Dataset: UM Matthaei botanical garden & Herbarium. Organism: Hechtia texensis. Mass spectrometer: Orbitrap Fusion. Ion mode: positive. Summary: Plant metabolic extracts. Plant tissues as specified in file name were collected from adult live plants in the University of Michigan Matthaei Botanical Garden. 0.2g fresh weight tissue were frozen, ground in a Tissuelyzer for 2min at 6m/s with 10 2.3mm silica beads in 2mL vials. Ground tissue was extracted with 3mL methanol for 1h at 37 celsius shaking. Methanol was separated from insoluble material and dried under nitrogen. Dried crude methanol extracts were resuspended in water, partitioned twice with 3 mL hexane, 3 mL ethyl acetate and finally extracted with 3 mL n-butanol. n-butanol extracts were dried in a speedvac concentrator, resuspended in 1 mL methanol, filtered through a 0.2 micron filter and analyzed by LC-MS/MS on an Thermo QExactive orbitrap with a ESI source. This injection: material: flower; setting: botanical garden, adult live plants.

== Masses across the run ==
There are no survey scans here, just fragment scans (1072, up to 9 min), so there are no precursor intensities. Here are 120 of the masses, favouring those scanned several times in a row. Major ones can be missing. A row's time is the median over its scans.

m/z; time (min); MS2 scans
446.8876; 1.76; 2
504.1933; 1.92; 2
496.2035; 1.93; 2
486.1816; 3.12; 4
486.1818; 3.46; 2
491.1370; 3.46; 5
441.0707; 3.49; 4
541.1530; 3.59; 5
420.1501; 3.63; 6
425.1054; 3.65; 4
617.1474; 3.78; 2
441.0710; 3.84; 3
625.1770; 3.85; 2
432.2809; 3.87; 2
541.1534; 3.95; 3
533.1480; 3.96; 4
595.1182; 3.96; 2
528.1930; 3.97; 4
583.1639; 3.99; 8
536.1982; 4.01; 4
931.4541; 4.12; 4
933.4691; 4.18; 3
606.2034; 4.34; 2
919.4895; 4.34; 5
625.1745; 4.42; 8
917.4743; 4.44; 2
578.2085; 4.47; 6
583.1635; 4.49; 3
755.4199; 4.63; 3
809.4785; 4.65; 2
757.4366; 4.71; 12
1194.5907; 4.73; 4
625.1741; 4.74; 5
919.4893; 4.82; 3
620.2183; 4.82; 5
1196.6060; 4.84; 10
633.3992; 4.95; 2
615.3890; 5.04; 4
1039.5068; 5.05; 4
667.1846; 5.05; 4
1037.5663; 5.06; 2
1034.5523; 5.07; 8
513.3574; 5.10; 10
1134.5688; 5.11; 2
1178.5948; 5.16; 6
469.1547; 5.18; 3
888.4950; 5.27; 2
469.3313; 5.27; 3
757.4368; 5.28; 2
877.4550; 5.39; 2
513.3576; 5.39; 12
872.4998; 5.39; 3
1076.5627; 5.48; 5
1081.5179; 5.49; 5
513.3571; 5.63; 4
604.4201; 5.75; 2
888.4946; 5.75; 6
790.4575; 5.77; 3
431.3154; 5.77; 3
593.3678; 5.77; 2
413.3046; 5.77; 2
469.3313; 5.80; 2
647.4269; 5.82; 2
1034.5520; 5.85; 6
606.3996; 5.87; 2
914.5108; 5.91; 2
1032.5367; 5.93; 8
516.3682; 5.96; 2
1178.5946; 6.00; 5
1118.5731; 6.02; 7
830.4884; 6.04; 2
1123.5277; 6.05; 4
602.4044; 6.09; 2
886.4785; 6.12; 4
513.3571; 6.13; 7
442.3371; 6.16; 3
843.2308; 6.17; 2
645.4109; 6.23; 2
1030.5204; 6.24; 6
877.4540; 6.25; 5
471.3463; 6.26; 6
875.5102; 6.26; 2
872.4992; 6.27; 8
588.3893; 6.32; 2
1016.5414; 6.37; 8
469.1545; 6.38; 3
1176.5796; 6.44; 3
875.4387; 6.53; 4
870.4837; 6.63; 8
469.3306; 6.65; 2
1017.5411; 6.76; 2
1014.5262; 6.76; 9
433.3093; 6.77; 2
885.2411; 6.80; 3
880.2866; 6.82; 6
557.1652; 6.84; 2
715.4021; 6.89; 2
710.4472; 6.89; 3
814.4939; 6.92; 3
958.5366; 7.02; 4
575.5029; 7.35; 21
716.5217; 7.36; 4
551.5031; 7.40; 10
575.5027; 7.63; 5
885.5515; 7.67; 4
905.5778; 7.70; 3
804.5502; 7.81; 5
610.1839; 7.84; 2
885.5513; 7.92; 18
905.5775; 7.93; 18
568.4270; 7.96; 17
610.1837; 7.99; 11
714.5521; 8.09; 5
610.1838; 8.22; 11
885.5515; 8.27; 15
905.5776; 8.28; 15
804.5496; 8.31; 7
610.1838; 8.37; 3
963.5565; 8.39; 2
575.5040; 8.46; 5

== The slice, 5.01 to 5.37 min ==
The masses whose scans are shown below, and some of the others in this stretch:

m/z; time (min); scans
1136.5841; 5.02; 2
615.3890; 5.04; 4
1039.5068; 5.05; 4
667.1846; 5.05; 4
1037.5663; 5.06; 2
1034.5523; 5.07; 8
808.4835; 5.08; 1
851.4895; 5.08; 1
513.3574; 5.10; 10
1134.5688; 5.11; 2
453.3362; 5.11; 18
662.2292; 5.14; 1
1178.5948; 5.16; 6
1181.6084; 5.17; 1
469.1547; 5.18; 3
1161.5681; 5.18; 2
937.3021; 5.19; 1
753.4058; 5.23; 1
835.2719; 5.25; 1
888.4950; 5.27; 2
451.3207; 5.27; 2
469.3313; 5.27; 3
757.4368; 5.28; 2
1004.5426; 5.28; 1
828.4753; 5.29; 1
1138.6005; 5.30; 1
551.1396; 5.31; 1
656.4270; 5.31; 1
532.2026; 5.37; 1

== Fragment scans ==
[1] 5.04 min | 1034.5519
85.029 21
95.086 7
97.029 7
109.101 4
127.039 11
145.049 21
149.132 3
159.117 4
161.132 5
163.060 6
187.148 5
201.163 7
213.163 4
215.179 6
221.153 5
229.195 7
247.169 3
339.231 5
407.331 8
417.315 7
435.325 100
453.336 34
C50H84NO21+; most likely C50H80O21 as [M+NH4]+. No structure assigned.
Peak assignments:
  m/z 85.029 C4H5O2+
  m/z 95.086 C7H11+
  m/z 97.029 C5H5O2+
  m/z 145.049 C6H9O4+
  m/z 161.132 C12H17+
  m/z 163.060 C6H11O5+
  m/z 187.148 C14H19+
  m/z 201.163 C15H21+
  m/z 213.163 C16H21+
  m/z 215.179 C16H23+
  m/z 221.153 C14H21O2+
  m/z 229.195 C17H25+
  m/z 339.231 C23H31O2+
  m/z 407.331 C29H43O+
  m/z 417.315 C30H41O+
  m/z 435.325 C30H43O2+
  m/z 453.336 C30H45O3+

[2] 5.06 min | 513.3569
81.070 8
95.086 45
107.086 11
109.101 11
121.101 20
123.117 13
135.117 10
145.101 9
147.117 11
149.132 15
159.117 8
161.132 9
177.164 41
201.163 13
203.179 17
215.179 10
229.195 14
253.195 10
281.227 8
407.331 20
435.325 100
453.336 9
Ion formula C32H49O5+; adduct and structure open.
Peak assignments:
  m/z 81.070 C6H9+
  m/z 95.086 C7H11+
  m/z 107.086 C8H11+
  m/z 109.101 C8H13+
  m/z 121.101 C9H13+
  m/z 123.117 C9H15+
  m/z 135.117 C10H15+
  m/z 145.101 C11H13+
  m/z 147.117 C11H15+
  m/z 149.132 C11H17+
  m/z 159.117 C12H15+
  m/z 161.132 C12H17+
  m/z 177.164 C13H21+
  m/z 201.163 C15H21+
  m/z 203.179 C15H23+
  m/z 215.179 C16H23+
  m/z 229.195 C17H25+
  m/z 253.195 C19H25+
  m/z 281.227 C21H29+
  m/z 407.331 C29H43O+
  m/z 435.325 C30H43O2+ loss of C2H6O3
  m/z 453.336 C30H45O3+ loss of C2H4O2

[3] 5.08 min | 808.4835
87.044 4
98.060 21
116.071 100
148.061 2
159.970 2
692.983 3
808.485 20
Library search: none. No formula scored well. Low-mass fragments fit 116.071 C5H10NO2+, 98.060 C5H8NO+.

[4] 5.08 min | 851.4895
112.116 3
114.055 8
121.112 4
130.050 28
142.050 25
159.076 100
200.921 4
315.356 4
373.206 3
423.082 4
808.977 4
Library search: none. No formula scored well. Low-mass fragments fit 159.076 C6H11N2O3+, 142.050 C6H8NO3+, 130.050 C5H8NO3+, 114.055 C5H8NO2+.

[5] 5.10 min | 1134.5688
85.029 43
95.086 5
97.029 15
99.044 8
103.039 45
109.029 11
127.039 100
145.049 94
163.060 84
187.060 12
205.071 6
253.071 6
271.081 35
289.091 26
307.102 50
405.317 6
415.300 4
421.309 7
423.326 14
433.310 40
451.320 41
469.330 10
[M+NH4]+ of C54H84O24; a weak lead is CC1(C)CCC2(C(=O)OC3OC(COC4OC(CO)C(O)C(O)C4O)C(O)C(OC4OC(COC(=O)CC(C)(O)CC(=O)O)C(O)C(O)C4O)C3O)CCC3(C)C(=CCC4C5(C)CCC(O)C(C)(C(=O)O)C5CCC43C)C2C1 or something close to it.
Chance of each structure for C54H84O24 [M+NH4]+:
  CC1(C)CCC2(C(=O)OC3OC(COC4OC(CO)C(O)C(O)C4O)C(O)C(OC4OC(COC(=O)CC(C)(O)CC(=O)O)C(O)C(O)C4O)C3O)CCC3(C)C(=CCC4C5(C)CCC(O)C(C)(C(=O)O)C5CCC43C)C2C1 (0.17)
  CC1(C)CCC2(C(=O)OC3OC(COC4OC(COC(=O)CC(C)(O)CC(=O)O)C(O)C(O)C4O)C(O)C(OC4OC(CO)C(O)C(O)C4O)C3O)CCC3(C)C(=CCC4C5(C)CCC(O)C(C)(C(=O)O)C5CCC43C)C2C1 (0.06)
  CC1(C)CCC2(C(=O)OC3OC(COC4OC(COC(=O)CC(C)(O)CC(=O)O)C(O)C(O)C4O)C(O)C(O)C3O)CCC3(C)C(=CCC4C5(C)CCC(OC6OC(CO)C(O)C(O)C6O)C(C)(C(=O)O)C5CCC43C)C2C1 (0.04)
  other (0.73)
Peak assignments:
  m/z 85.029 C4H5O2+
  m/z 95.086 C7H11+
  m/z 97.029 C5H5O2+
  m/z 99.044 C5H7O2+
  m/z 103.039 C4H7O3+
  m/z 109.029 C6H5O2+
  m/z 145.049 C6H9O4+
  m/z 163.060 C6H11O5+
  m/z 187.060 C8H11O5+
  m/z 205.071 C8H13O6+
  m/z 253.071 C12H13O6+
  m/z 271.081 C12H15O7+
  m/z 289.091 C12H17O8+
  m/z 307.102 C12H19O9+
  m/z 405.317 C29H41O+
  m/z 415.300 C30H39O+
  m/z 421.309 C29H41O2+
  m/z 423.326 C29H43O2+
  m/z 433.310 C30H41O2+
  m/z 451.320 C30H43O3+
  m/z 469.330 C30H45O4+

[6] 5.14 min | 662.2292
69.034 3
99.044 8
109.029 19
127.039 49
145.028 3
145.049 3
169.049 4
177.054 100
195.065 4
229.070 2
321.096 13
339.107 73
[M+NH4]+ of C28H36O17; a weak lead is COc1cc(C=CC(=O)OC2C(O)C(CO)OC2(COC(C)=O)OC2OC(COC(C)=O)C(O)C(O)C2OC(C)=O)ccc1O or something close to it. Likely class: Carboxylic acids and derivatives.
Peak assignments:
  m/z 99.044 C5H7O2+
  m/z 109.029 C6H5O2+
  m/z 177.054 C10H9O3+
  m/z 195.065 C10H11O4+
  m/z 321.096 C16H17O7+
  m/z 339.107 C16H19O8+

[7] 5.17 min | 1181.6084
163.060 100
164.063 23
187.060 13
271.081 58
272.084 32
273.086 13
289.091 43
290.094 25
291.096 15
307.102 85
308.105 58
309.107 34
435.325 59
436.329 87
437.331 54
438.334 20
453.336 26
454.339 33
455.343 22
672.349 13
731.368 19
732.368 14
Best ion formula, uncertain: C55H93N2O25+. This ion alone may not settle the call.
Peak assignments:
  m/z 163.060 C6H11O5+
  m/z 187.060 C8H11O5+
  m/z 271.081 C12H15O7+
  m/z 289.091 C12H17O8+
  m/z 291.096 C14H15N2O5+
  m/z 307.102 C12H19O9+
  m/z 308.105 C19H16O4+•
  m/z 435.325 C30H43O2+
  m/z 436.329 C22H46NO7+
  m/z 437.331 C29H43NO2+•
  m/z 453.336 C30H45O3+
  m/z 454.339 C22H48NO8+
  m/z 455.343 C32H43N2+
  m/z 732.368 C31H58NO18+

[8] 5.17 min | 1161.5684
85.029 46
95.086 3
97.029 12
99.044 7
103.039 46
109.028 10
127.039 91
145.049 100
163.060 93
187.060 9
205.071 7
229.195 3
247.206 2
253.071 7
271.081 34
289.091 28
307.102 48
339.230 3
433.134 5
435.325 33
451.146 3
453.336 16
Ion formula C56H89O25+; adduct and structure open.
Peak assignments:
  m/z 85.029 C4H5O2+
  m/z 97.029 C5H5O2+
  m/z 99.044 C5H7O2+
  m/z 103.039 C4H7O3+
  m/z 109.028 C6H5O2+
  m/z 145.049 C6H9O4+
  m/z 163.060 C6H11O5+
  m/z 187.060 C8H11O5+
  m/z 205.071 C8H13O6+
  m/z 253.071 C12H13O6+
  m/z 271.081 C12H15O7+
  m/z 289.091 C12H17O8+
  m/z 307.102 C12H19O9+
  m/z 433.134 C18H25O12+
  m/z 435.325 C30H43O2+
  m/z 453.336 C30H45O3+

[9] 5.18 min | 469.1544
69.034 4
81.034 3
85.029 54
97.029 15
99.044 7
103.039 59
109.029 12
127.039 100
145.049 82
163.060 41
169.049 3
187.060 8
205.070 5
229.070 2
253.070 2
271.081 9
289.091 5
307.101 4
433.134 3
Ion formula C18H29O14+; adduct and structure open.
Peak assignments:
  m/z 85.029 C4H5O2+
  m/z 97.029 C5H5O2+
  m/z 99.044 C5H7O2+
  m/z 103.039 C4H7O3+
  m/z 109.029 C6H5O2+
  m/z 145.049 C6H9O4+
  m/z 163.060 C6H11O5+
  m/z 187.060 C8H11O5+
  m/z 205.070 C8H13O6+
  m/z 271.081 C12H15O7+
  m/z 289.091 C12H17O8+

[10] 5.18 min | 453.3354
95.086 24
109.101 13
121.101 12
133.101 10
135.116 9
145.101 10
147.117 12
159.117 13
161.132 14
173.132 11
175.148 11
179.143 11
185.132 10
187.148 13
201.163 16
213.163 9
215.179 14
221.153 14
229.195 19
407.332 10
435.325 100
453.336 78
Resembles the [M+H]+ spectrum of Betulonic acid (C=C(C)C1CCC2(C(=O)O)CCC3(C)C(CCC4C5(C)CCC(=O)C(C)(C)C5CCC43C)C12, m/z 455.3520); the precursor differs by -H2. That gives C30H44O3 ([M+H]+). The link is tentative.
Peak assignments:
  m/z 95.086 C7H11+
  m/z 109.101 C8H13+
  m/z 121.101 C9H13+
  m/z 133.101 C10H13+
  m/z 135.116 C10H15+
  m/z 145.101 C11H13+
  m/z 147.117 C11H15+
  m/z 159.117 C12H15+
  m/z 161.132 C12H17+
  m/z 173.132 C13H17+
  m/z 175.148 C13H19+
  m/z 185.132 C14H17+
  m/z 187.148 C14H19+
  m/z 201.163 C15H21+
  m/z 213.163 C16H21+
  m/z 215.179 C16H23+
  m/z 407.332 C29H43O+ loss of CH2O2
  m/z 435.325 C30H43O2+ loss of H2O
  m/z 453.336 C30H45O3+ precursor

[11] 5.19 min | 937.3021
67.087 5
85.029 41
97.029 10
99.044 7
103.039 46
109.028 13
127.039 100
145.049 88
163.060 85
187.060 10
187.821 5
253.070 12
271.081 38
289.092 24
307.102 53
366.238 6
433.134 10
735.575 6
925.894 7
C36H57O28+; most likely C36H56O28 as [M+H]+. No structure assigned.
Peak assignments:
  m/z 85.029 C4H5O2+
  m/z 97.029 C5H5O2+
  m/z 99.044 C5H7O2+
  m/z 103.039 C4H7O3+
  m/z 109.028 C6H5O2+
  m/z 145.049 C6H9O4+
  m/z 163.060 C6H11O5+
  m/z 187.060 C8H11O5+
  m/z 253.070 C12H13O6+
  m/z 271.081 C12H15O7+
  m/z 289.092 C12H17O8+
  m/z 307.102 C12H19O9+
  m/z 433.134 C18H25O12+

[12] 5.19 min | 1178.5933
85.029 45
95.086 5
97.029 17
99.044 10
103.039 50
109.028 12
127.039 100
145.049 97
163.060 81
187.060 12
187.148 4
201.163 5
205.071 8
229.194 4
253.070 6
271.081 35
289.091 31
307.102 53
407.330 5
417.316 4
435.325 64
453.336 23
C56H92NO25+; most likely C56H88O25 as [M+NH4]+. No structure assigned.
Peak assignments:
  m/z 85.029 C4H5O2+
  m/z 95.086 C7H11+
  m/z 97.029 C5H5O2+
  m/z 99.044 C5H7O2+
  m/z 103.039 C4H7O3+
  m/z 109.028 C6H5O2+
  m/z 145.049 C6H9O4+
  m/z 163.060 C6H11O5+
  m/z 187.060 C8H11O5+
  m/z 187.148 C14H19+
  m/z 201.163 C15H21+
  m/z 205.071 C8H13O6+
  m/z 253.070 C12H13O6+
  m/z 271.081 C12H15O7+
  m/z 289.091 C12H17O8+
  m/z 307.102 C12H19O9+
  m/z 407.330 C29H43O+
  m/z 417.316 C30H41O+
  m/z 435.325 C30H43O2+
  m/z 453.336 C30H45O3+

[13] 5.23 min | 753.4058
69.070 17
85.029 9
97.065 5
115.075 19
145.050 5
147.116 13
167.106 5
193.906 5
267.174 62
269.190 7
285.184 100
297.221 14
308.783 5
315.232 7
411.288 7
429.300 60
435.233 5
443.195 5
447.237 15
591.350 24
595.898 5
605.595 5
Ion formula C39H61O14+; adduct and structure open. Likely class: Steroids and steroid derivatives.
Peak assignments:
  m/z 69.070 C5H9+
  m/z 85.029 C4H5O2+
  m/z 97.065 C6H9O+
  m/z 115.075 C6H11O2+
  m/z 145.050 C6H9O4+
  m/z 147.116 C11H15+
  m/z 167.106 C10H15O2+
  m/z 267.174 C19H23O+
  m/z 269.190 C19H25O+
  m/z 285.184 C19H25O2+
  m/z 297.221 C21H29O+
  m/z 315.232 C21H31O2+
  m/z 411.288 C27H39O3+
  m/z 429.300 C27H41O4+
  m/z 447.237 C25H35O7+

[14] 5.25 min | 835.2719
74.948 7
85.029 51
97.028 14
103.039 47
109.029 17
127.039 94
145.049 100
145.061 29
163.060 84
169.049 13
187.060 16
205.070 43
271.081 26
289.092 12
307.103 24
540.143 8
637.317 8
Best ion formula, uncertain: C32H51O25+.
Peak assignments:
  m/z 85.029 C4H5O2+
  m/z 97.028 C5H5O2+
  m/z 103.039 C4H7O3+
  m/z 109.029 C6H5O2+
  m/z 145.049 C6H9O4+
  m/z 163.060 C6H11O5+
  m/z 169.049 C8H9O4+
  m/z 187.060 C8H11O5+
  m/z 205.070 C8H13O6+
  m/z 271.081 C12H15O7+
  m/z 289.092 C12H17O8+
  m/z 307.103 C12H19O9+

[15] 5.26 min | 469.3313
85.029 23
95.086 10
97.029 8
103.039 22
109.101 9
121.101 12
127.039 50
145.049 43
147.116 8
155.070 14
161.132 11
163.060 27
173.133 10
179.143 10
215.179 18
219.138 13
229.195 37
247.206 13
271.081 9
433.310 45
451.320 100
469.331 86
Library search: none. Candidate ion formulas, none certain: C30H45O4+, score 0.88; C23H50O7P+, score 0.09. Under C30H45O4+: assigned ions: 451.320 C30H43O3+, 433.310 C30H41O2+, 247.206 C17H27O+, 229.195 C17H25+, 219.138 C14H19O2+, 215.179 C16H23+, 179.143 C12H19O+, 173.133 C13H17+, 161.132 C12H17+, 155.070 C8H11O3+, 147.116 C11H15+, 145.049 C6H9O4+, 121.101 C9H13+, 109.101 C8H13+, 103.039 C4H7O3+, 97.029 C5H5O2+, 95.086 C7H11+, 85.029 C4H5O2+. Losses from the precursor: H2O to 451.320, 2 H2O to 433.310.

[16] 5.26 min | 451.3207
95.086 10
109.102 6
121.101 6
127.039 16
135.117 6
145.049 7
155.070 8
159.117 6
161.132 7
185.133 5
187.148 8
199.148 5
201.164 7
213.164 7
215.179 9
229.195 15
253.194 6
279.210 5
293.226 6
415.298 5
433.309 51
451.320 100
Ion formula C30H43O3+; adduct and structure open.
Peak assignments:
  m/z 95.086 C7H11+
  m/z 109.102 C8H13+
  m/z 121.101 C9H13+
  m/z 135.117 C10H15+
  m/z 155.070 C8H11O3+
  m/z 159.117 C12H15+
  m/z 161.132 C12H17+
  m/z 185.133 C14H17+
  m/z 187.148 C14H19+
  m/z 199.148 C15H19+
  m/z 201.164 C15H21+
  m/z 213.164 C16H21+
  m/z 215.179 C16H23+
  m/z 229.195 C17H25+
  m/z 253.194 C19H25+
  m/z 279.210 C21H27+
  m/z 293.226 C22H29+
  m/z 415.298 C30H39O+ loss of 2 H2O
  m/z 433.309 C30H41O2+ loss of H2O
  m/z 451.320 C30H43O3+ precursor

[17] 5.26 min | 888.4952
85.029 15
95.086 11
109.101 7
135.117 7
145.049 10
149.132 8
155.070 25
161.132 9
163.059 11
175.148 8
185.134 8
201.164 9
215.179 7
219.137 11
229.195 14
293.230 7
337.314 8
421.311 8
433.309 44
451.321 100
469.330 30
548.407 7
C44H74NO17+; most likely C44H70O17 as [M+NH4]+. No structure assigned.
Peak assignments:
  m/z 85.029 C4H5O2+
  m/z 95.086 C7H11+
  m/z 109.101 C8H13+
  m/z 135.117 C10H15+
  m/z 145.049 C6H9O4+
  m/z 149.132 C11H17+
  m/z 155.070 C8H11O3+
  m/z 161.132 C12H17+
  m/z 163.059 C6H11O5+
  m/z 175.148 C13H19+
  m/z 185.134 C14H17+
  m/z 201.164 C15H21+
  m/z 215.179 C16H23+
  m/z 219.137 C14H19O2+
  m/z 229.195 C17H25+
  m/z 421.311 C29H41O2+
  m/z 433.309 C30H41O2+
  m/z 451.321 C30H43O3+
  m/z 469.330 C30H45O4+

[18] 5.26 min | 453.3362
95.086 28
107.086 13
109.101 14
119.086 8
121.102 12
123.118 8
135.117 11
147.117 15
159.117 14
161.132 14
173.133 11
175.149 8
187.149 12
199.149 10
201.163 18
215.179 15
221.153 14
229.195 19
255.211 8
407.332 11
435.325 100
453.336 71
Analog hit: Maslinic acid | CC1(C)CCC2(C(=O)O)CCC3(C)C(=CCC4C5(C)CC(O)C(O)C(C)(C)C5CCC43C)C2C1 | [M+H-H2O]+ | delta -2.0157 | -H2. That gives C30H45O3+. The formula is firmer than the structure.
Peak assignments:
  m/z 95.086 C7H11+
  m/z 107.086 C8H11+
  m/z 109.101 C8H13+
  m/z 119.086 C9H11+
  m/z 121.102 C9H13+
  m/z 123.118 C9H15+
  m/z 135.117 C10H15+
  m/z 147.117 C11H15+
  m/z 159.117 C12H15+
  m/z 161.132 C12H17+
  m/z 173.133 C13H17+
  m/z 175.149 C13H19+
  m/z 187.149 C14H19+
  m/z 199.149 C15H19+
  m/z 201.163 C15H21+
  m/z 215.179 C16H23+
  m/z 229.195 C17H25+
  m/z 255.211 C19H27+
  m/z 407.332 C29H43O+ loss of CH2O2
  m/z 435.325 C30H43O2+ loss of H2O
  m/z 453.336 C30H45O3+ precursor

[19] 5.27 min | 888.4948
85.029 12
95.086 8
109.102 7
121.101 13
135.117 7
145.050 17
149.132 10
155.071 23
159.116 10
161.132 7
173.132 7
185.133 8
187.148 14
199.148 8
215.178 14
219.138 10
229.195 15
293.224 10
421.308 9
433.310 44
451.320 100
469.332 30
C44H74NO17+; most likely C44H70O17 as [M+NH4]+. No structure assigned.
Peak assignments:
  m/z 85.029 C4H5O2+
  m/z 95.086 C7H11+
  m/z 109.102 C8H13+
  m/z 121.101 C9H13+
  m/z 135.117 C10H15+
  m/z 145.050 C6H9O4+
  m/z 149.132 C11H17+
  m/z 155.071 C8H11O3+
  m/z 159.116 C12H15+
  m/z 161.132 C12H17+
  m/z 173.132 C13H17+
  m/z 185.133 C14H17+
  m/z 187.148 C14H19+
  m/z 199.148 C15H19+
  m/z 219.138 C14H19O2+
  m/z 229.195 C17H25+
  m/z 433.310 C30H41O2+
  m/z 451.320 C30H43O3+
  m/z 469.332 C30H45O4+

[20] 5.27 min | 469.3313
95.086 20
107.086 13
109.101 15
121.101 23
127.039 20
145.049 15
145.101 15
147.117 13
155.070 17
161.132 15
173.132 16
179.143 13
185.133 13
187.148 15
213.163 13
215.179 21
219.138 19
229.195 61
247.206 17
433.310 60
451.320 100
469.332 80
Ion formula C30H45O4+; adduct and structure open.
Peak assignments:
  m/z 95.086 C7H11+
  m/z 107.086 C8H11+
  m/z 109.101 C8H13+
  m/z 121.101 C9H13+
  m/z 145.049 C6H9O4+
  m/z 145.101 C11H13+
  m/z 147.117 C11H15+
  m/z 155.070 C8H11O3+
  m/z 161.132 C12H17+
  m/z 173.132 C13H17+
  m/z 179.143 C12H19O+
  m/z 185.133 C14H17+
  m/z 187.148 C14H19+
  m/z 213.163 C16H21+
  m/z 215.179 C16H23+
  m/z 219.138 C14H19O2+
  m/z 229.195 C17H25+
  m/z 247.206 C17H27O+
  m/z 433.310 C30H41O2+ loss of 2 H2O
  m/z 451.320 C30H43O3+ loss of H2O
  m/z 469.332 C30H45O4+ precursor

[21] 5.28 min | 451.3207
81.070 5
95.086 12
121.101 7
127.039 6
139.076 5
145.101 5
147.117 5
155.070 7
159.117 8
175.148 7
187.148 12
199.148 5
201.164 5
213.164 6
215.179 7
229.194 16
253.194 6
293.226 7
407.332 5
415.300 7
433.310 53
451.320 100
Ion formula C30H43O3+; adduct and structure open.
Peak assignments:
  m/z 81.070 C6H9+
  m/z 95.086 C7H11+
  m/z 121.101 C9H13+
  m/z 139.076 C8H11O2+
  m/z 145.101 C11H13+
  m/z 147.117 C11H15+
  m/z 155.070 C8H11O3+
  m/z 159.117 C12H15+
  m/z 175.148 C13H19+
  m/z 187.148 C14H19+
  m/z 199.148 C15H19+
  m/z 201.164 C15H21+
  m/z 213.164 C16H21+
  m/z 215.179 C16H23+
  m/z 229.194 C17H25+
  m/z 253.194 C19H25+
  m/z 293.226 C22H29+
  m/z 407.332 C29H43O+ loss of CO2
  m/z 415.300 C30H39O+ loss of 2 H2O
  m/z 433.310 C30H41O2+ loss of H2O
  m/z 451.320 C30H43O3+ precursor

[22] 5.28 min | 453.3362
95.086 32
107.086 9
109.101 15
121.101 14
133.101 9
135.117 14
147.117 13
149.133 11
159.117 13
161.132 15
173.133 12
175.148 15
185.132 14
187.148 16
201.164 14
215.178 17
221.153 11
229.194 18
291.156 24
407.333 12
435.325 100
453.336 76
Ion formula C30H45O3+; adduct and structure open.
Peak assignments:
  m/z 95.086 C7H11+
  m/z 107.086 C8H11+
  m/z 109.101 C8H13+
  m/z 121.101 C9H13+
  m/z 133.101 C10H13+
  m/z 135.117 C10H15+
  m/z 147.117 C11H15+
  m/z 149.133 C11H17+
  m/z 159.117 C12H15+
  m/z 161.132 C12H17+
  m/z 173.133 C13H17+
  m/z 175.148 C13H19+
  m/z 185.132 C14H17+
  m/z 187.148 C14H19+
  m/z 201.164 C15H21+
  m/z 221.153 C14H21O2+
  m/z 229.194 C17H25+
  m/z 407.333 C29H43O+ loss of CH2O2
  m/z 435.325 C30H43O2+ loss of H2O
  m/z 453.336 C30H45O3+ precursor

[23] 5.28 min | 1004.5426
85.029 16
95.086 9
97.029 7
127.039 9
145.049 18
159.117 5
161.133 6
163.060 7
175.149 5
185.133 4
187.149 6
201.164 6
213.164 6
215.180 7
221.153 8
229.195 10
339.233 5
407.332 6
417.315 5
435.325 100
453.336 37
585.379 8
C49H82NO20+; most likely C49H78O20 as [M+NH4]+. No structure assigned.
Peak assignments:
  m/z 85.029 C4H5O2+
  m/z 95.086 C7H11+
  m/z 97.029 C5H5O2+
  m/z 145.049 C6H9O4+
  m/z 159.117 C12H15+
  m/z 161.133 C12H17+
  m/z 163.060 C6H11O5+
  m/z 175.149 C13H19+
  m/z 185.133 C14H17+
  m/z 187.149 C14H19+
  m/z 201.164 C15H21+
  m/z 213.164 C16H21+
  m/z 215.180 C16H23+
  m/z 221.153 C14H21O2+
  m/z 229.195 C17H25+
  m/z 339.233 C23H31O2+
  m/z 407.332 C29H43O+
  m/z 417.315 C30H41O+
  m/z 435.325 C30H43O2+
  m/z 453.336 C30H45O3+
  m/z 585.379 C35H53O7+

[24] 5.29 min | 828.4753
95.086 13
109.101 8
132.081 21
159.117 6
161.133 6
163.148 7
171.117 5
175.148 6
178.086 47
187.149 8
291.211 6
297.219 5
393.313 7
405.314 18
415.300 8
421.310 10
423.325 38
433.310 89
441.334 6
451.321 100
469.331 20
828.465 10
Best ion formula, uncertain: C42H70NO15+.
Peak assignments:
  m/z 95.086 C7H11+
  m/z 109.101 C8H13+
  m/z 159.117 C12H15+
  m/z 161.133 C12H17+
  m/z 163.148 C12H19+
  m/z 171.117 C13H15+
  m/z 175.148 C13H19+
  m/z 178.086 C10H12NO2+
  m/z 187.149 C14H19+
  m/z 291.211 C22H27+
  m/z 405.314 C29H41O+
  m/z 415.300 C30H39O+
  m/z 421.310 C29H41O2+
  m/z 423.325 C29H43O2+
  m/z 433.310 C30H41O2+
  m/z 451.321 C30H43O3+
  m/z 469.331 C30H45O4+

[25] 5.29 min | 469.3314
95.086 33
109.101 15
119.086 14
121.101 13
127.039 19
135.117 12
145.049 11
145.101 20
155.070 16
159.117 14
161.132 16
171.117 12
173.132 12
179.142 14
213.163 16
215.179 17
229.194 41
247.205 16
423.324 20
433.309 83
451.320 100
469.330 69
The ion is best explained as C30H45O4+.
Peak assignments:
  m/z 95.086 C7H11+
  m/z 109.101 C8H13+
  m/z 119.086 C9H11+
  m/z 121.101 C9H13+
  m/z 135.117 C10H15+
  m/z 145.049 C6H9O4+
  m/z 145.101 C11H13+
  m/z 155.070 C8H11O3+
  m/z 159.117 C12H15+
  m/z 161.132 C12H17+
  m/z 171.117 C13H15+
  m/z 173.132 C13H17+
  m/z 213.163 C16H21+
  m/z 215.179 C16H23+
  m/z 229.194 C17H25+
  m/z 247.205 C17H27O+
  m/z 423.324 C29H43O2+ loss of CH2O2
  m/z 433.309 C30H41O2+ loss of 2 H2O
  m/z 451.320 C30H43O3+ loss of H2O
  m/z 469.330 C30H45O4+ precursor

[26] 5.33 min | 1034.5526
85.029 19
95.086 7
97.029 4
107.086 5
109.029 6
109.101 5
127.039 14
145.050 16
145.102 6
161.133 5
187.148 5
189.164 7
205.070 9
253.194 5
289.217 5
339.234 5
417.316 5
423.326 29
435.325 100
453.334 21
C50H84NO21+; most likely C50H80O21 as [M+NH4]+. No structure assigned.
Peak assignments:
  m/z 85.029 C4H5O2+
  m/z 95.086 C7H11+
  m/z 97.029 C5H5O2+
  m/z 107.086 C8H11+
  m/z 109.029 C6H5O2+
  m/z 109.101 C8H13+
  m/z 145.050 C6H9O4+
  m/z 145.102 C11H13+
  m/z 161.133 C12H17+
  m/z 187.148 C14H19+
  m/z 189.164 C14H21+
  m/z 205.070 C8H13O6+
  m/z 289.217 C19H29O2+
  m/z 339.234 C23H31O2+
  m/z 417.316 C30H41O+
  m/z 423.326 C29H43O2+
  m/z 435.325 C30H43O2+

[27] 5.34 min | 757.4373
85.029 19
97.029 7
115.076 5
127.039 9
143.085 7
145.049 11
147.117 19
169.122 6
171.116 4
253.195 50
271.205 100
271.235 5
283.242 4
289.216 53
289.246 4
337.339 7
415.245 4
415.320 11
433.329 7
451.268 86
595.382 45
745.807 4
C39H65O14+; most likely C39H64O14 as [M+H]+. No structure assigned.
Peak assignments:
  m/z 85.029 C4H5O2+
  m/z 97.029 C5H5O2+
  m/z 115.076 C6H11O2+
  m/z 143.085 C11H11+
  m/z 145.049 C6H9O4+
  m/z 147.117 C11H15+
  m/z 169.122 C10H17O2+
  m/z 171.116 C13H15+
  m/z 253.195 C19H25+
  m/z 271.205 C19H27O+
  m/z 289.216 C19H29O2+
  m/z 415.320 C27H43O3+
  m/z 451.268 C25H39O7+
  m/z 595.382 C33H55O9+

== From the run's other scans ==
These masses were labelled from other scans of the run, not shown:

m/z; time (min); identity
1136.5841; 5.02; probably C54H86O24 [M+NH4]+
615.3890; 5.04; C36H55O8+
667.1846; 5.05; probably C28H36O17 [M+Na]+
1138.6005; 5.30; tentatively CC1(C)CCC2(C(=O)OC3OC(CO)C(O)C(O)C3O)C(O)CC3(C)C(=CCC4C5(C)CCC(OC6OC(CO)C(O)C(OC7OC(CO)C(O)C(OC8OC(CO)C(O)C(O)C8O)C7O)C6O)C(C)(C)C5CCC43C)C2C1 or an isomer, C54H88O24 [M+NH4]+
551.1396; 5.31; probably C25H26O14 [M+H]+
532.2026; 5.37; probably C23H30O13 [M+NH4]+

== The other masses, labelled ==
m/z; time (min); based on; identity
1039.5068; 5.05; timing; probably [M+Na]+ of the molecule that gives 1034.5523 (C50H80O21)
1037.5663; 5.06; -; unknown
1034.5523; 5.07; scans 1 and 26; probably C50H80O21 [M+NH4]+
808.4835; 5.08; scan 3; unknown
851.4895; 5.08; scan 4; unknown
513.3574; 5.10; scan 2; C32H49O5+
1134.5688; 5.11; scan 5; tentatively CC1(C)CCC2(C(=O)OC3OC(COC4OC(CO)C(O)C(O)C4O)C(O)C(OC4OC(COC(=O)CC(C)(O)CC(=O)O)C(O)C(O)C4O)C3O)CCC3(C)C(=CCC4C5(C)CCC(O)C(C)(C(=O)O)C5CCC43C)C2C1 or an isomer, C54H84O24 [M+NH4]+
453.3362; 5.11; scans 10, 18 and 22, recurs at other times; probably C30H44O3 [M+H]+ (perhaps background, or a peak's tail)
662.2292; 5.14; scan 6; tentatively COc1cc(C=CC(=O)OC2C(O)C(CO)OC2(COC(C)=O)OC2OC(COC(C)=O)C(O)C(O)C2OC(C)=O)ccc1O or an isomer, C28H36O17 [M+NH4]+
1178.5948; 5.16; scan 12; probably C56H88O25 [M+NH4]+
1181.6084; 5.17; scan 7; tentatively C55H93N2O25+
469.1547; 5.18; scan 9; C18H29O14+
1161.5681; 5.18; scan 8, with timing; probably [M+H]+ of the molecule that gives 1178.5948 (C56H88O25)
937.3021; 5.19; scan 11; probably C36H56O28 [M+H]+
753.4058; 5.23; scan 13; C39H61O14+
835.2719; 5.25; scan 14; tentatively C32H51O25+
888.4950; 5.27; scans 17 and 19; probably C44H70O17 [M+NH4]+
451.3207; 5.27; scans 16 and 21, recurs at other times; C30H43O3+ (perhaps background, or a peak's tail)
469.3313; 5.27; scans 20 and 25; C30H45O4+
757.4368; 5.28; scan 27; probably C39H64O14 [M+H]+
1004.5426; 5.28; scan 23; probably C49H78O20 [M+NH4]+
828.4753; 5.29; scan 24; tentatively C42H70NO15+
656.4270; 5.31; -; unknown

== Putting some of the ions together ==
- At 5.07 min, 2 masses probably come from one molecule, C50H80O21: 1034.5523 [M+NH4]+ and 1039.5068 [M+Na]+.
- At 5.16 min, 2 masses probably come from one molecule, C56H88O25: 1178.5948 [M+NH4]+ and 1161.5681 [M+H]+.